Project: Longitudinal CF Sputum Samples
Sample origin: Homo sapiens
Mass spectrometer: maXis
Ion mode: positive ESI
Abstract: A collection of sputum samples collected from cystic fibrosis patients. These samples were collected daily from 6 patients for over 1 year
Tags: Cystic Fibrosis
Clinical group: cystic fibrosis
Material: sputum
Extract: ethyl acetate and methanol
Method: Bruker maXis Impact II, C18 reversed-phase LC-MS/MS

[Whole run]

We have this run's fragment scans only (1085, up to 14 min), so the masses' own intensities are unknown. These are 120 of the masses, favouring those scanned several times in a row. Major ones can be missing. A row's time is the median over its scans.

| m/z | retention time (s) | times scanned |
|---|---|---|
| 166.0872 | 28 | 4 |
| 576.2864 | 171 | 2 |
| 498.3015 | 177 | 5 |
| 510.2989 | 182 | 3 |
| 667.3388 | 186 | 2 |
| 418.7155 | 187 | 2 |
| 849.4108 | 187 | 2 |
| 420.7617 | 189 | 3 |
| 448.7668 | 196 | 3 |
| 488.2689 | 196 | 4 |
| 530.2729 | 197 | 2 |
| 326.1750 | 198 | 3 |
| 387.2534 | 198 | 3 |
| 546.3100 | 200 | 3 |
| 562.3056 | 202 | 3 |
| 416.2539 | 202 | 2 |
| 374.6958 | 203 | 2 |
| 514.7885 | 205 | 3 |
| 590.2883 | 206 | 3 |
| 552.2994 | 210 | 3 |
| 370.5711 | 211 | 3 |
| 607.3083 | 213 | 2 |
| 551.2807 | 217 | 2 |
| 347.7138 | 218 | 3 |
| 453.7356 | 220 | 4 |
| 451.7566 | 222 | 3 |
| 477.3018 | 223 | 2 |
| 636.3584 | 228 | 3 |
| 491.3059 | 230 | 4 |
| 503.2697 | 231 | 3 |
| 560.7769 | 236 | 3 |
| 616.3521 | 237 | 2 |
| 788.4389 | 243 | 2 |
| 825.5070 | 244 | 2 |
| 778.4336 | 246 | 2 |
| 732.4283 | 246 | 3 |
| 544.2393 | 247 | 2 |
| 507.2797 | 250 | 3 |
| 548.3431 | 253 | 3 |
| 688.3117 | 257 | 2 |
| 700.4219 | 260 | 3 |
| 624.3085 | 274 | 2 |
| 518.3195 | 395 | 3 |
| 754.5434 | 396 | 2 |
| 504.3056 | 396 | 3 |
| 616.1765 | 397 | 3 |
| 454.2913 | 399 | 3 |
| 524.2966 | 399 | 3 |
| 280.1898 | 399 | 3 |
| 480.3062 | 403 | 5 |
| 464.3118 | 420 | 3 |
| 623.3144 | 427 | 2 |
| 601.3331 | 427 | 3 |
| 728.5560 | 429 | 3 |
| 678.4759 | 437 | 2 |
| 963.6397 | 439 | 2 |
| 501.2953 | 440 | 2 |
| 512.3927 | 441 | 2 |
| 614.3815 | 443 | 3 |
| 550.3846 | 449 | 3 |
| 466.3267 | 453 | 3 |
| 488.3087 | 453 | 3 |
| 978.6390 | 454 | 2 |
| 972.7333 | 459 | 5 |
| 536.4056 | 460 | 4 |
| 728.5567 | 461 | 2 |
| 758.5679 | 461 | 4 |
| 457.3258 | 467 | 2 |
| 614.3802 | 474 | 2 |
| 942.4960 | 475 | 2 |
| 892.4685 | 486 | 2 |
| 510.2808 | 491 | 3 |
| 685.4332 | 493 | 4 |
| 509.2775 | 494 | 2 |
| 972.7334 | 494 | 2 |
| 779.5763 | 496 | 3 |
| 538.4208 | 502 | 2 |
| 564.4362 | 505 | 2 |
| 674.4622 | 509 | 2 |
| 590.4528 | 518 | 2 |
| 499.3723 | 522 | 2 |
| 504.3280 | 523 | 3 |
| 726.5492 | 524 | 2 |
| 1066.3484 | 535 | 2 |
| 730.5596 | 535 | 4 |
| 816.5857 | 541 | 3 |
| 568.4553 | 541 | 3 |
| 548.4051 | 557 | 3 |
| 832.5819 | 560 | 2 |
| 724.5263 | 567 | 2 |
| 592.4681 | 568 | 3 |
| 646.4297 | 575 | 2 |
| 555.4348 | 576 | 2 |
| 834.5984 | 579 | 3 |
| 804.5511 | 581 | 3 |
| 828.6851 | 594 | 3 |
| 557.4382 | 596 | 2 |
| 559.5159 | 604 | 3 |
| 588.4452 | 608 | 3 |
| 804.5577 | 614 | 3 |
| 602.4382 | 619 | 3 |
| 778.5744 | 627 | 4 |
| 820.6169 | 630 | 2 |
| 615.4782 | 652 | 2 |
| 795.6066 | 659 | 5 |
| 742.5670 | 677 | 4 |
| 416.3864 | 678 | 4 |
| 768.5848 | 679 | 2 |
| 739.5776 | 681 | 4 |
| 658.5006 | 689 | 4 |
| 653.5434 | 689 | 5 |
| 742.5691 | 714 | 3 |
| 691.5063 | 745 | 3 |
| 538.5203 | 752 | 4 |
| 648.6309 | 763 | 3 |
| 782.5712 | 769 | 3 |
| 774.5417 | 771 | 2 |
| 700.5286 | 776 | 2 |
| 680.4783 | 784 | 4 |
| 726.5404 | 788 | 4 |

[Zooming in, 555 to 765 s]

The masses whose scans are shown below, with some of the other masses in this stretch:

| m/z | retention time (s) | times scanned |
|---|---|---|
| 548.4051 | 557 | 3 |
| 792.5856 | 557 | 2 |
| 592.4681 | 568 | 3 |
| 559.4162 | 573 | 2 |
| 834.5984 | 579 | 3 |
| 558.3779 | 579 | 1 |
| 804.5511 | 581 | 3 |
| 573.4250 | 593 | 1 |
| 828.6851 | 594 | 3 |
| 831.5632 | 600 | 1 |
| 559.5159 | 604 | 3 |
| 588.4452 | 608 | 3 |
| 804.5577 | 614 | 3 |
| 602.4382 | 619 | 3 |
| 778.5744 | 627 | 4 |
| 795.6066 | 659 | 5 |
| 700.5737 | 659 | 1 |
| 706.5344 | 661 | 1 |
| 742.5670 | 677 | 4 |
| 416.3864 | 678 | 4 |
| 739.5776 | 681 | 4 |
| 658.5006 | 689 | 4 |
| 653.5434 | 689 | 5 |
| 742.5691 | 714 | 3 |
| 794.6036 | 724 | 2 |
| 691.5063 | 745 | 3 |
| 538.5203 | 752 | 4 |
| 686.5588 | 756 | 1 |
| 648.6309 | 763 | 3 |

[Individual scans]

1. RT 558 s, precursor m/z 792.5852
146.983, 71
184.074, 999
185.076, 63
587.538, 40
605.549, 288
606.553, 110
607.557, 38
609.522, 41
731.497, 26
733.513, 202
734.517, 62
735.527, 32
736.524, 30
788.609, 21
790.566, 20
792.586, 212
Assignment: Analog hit: PC 36:1 | [M+Na]+ | delta -18.0106 | -H2O. That gives C44H84NNaO7P+. Treat the relationship as a lead only.
Annotated peaks: 146.983 = C4H4O4P+; 733.513 = C41H75NaO7P+ (C3H9N lost); 792.586 = C44H84NNaO7P+ (precursor)

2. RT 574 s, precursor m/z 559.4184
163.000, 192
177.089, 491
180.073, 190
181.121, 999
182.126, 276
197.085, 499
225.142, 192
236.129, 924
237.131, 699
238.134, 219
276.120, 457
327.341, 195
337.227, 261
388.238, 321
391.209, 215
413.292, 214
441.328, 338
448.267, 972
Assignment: No annotation.

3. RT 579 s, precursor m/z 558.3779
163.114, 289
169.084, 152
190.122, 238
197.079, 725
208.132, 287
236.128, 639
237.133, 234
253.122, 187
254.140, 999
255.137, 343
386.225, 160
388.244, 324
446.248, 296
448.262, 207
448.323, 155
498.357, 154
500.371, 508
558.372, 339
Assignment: Precursor loses C2H4O2 to 498.357.

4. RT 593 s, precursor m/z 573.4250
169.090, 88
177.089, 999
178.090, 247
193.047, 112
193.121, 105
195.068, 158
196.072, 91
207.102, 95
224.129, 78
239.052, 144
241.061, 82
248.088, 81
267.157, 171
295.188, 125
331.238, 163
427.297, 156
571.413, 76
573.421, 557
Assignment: Tentative composition C32H62O6P+. Another ion of the same compound would help confirm this.
Annotated peaks: 177.089 = C11H13O2+; 193.121 = C12H17O2+; 207.102 = C12H15O3+; 241.061 = C11H14O4P+; 331.238 = C18H36O3P+; 427.297 = C24H44O4P+; 573.421 = C32H62O6P+ (precursor)

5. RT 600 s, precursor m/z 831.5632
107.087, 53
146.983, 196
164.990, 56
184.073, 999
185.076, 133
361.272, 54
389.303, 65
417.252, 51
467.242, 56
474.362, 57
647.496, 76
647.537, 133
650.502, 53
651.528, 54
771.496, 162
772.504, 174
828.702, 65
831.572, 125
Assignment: Tentatively the lipid PC 40:8 (C48H80NO8P, [M+H]+). The selected precursor is its M+1 isotope peak.

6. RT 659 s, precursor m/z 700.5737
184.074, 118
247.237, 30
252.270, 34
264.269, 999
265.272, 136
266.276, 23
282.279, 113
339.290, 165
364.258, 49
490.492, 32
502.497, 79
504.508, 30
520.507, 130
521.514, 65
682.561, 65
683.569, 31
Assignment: C40H78NO8+; most likely C40H77NO8 as [M+H]+. No structure assigned. Likely class: Sphingolipids.
Annotated peaks: 264.269 = C18H34N+; 282.279 = C18H36NO+; 339.290 = C21H39O3+; 502.497 = C34H64NO+; 520.507 = C34H66NO2+; 682.561 = C40H76NO7+ (H2O lost)

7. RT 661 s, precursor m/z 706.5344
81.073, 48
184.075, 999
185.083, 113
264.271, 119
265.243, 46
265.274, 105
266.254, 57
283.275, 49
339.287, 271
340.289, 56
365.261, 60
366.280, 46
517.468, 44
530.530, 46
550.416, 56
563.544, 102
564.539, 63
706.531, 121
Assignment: The ion is C38H77NO8P+. Likely class: Glycerophospholipids.
Annotated peaks: 184.075 = C12H10NO+; 339.287 = C21H39O3+; 366.280 = C25H36NO+; 530.530 = C36H68NO+; 706.531 = C38H77NO8P+ (precursor)

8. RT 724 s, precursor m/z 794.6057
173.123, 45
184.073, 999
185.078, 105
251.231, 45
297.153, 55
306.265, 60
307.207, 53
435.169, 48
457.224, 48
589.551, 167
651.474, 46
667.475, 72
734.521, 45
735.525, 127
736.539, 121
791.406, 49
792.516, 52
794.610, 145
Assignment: C46H85NO7P+; most likely C46H84NO7P as [M+H]+. No structure assigned. Likely class: Glycerophospholipids. This scan alone may not settle the call.
Annotated peaks: 184.073 = C5H15NO4P+; 306.265 = C16H36NO4+; 307.207 = C22H27O+; 589.551 = C39H73O3+; 651.474 = C38H68O6P+; 735.525 = C43H76O7P+ (C3H9N lost); 794.610 = C46H85NO7P+ (precursor)

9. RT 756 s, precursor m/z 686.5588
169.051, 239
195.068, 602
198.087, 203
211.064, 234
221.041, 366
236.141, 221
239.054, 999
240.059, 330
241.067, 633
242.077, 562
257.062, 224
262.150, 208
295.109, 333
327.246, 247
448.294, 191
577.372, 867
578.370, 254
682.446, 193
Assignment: Tentative composition C39H76NO8+. This scan alone may not settle the call.

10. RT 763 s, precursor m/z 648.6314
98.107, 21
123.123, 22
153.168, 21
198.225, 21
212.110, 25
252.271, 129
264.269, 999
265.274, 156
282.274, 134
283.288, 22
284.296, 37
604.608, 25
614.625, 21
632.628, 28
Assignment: C42H82NO3+; most likely C42H81NO3 as [M+H]+. No structure assigned. Likely class: Sphingolipids.
Annotated peaks: 264.269 = C18H34N+

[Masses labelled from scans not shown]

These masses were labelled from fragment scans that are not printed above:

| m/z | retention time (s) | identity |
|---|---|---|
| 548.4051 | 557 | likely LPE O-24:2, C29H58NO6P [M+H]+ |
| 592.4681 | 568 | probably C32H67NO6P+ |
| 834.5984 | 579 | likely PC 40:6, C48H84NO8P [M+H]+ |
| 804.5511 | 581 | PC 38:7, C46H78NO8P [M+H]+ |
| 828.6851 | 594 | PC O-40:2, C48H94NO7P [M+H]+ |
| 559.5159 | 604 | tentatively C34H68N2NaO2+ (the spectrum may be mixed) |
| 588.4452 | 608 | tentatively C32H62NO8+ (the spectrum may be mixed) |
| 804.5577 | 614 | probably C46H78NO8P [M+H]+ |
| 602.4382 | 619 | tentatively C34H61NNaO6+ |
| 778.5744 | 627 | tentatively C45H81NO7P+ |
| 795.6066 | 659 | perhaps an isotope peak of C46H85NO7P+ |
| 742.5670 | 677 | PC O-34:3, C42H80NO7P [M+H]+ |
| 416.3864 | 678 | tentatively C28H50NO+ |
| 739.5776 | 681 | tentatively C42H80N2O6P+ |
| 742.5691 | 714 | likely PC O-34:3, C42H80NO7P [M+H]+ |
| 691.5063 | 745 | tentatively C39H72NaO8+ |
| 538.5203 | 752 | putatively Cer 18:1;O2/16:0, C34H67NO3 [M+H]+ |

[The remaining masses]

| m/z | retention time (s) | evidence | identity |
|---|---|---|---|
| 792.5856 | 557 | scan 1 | C44H84NNaO7P+ |
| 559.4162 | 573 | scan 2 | no label |
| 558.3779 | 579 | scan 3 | no label |
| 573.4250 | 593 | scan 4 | tentatively C32H62O6P+ |
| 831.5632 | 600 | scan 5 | perhaps an isotope peak of C48H81NO8P+ |
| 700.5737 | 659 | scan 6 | probably C40H77NO8 [M+H]+ |
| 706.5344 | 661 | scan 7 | C38H77NO8P+ |
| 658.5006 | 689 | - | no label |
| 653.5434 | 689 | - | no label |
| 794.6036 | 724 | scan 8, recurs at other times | probably C46H84NO7P [M+H]+ (perhaps background, or a peak's tail) |
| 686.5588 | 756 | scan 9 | tentatively C39H76NO8+ |
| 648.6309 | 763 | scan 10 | probably C42H81NO3 [M+H]+ |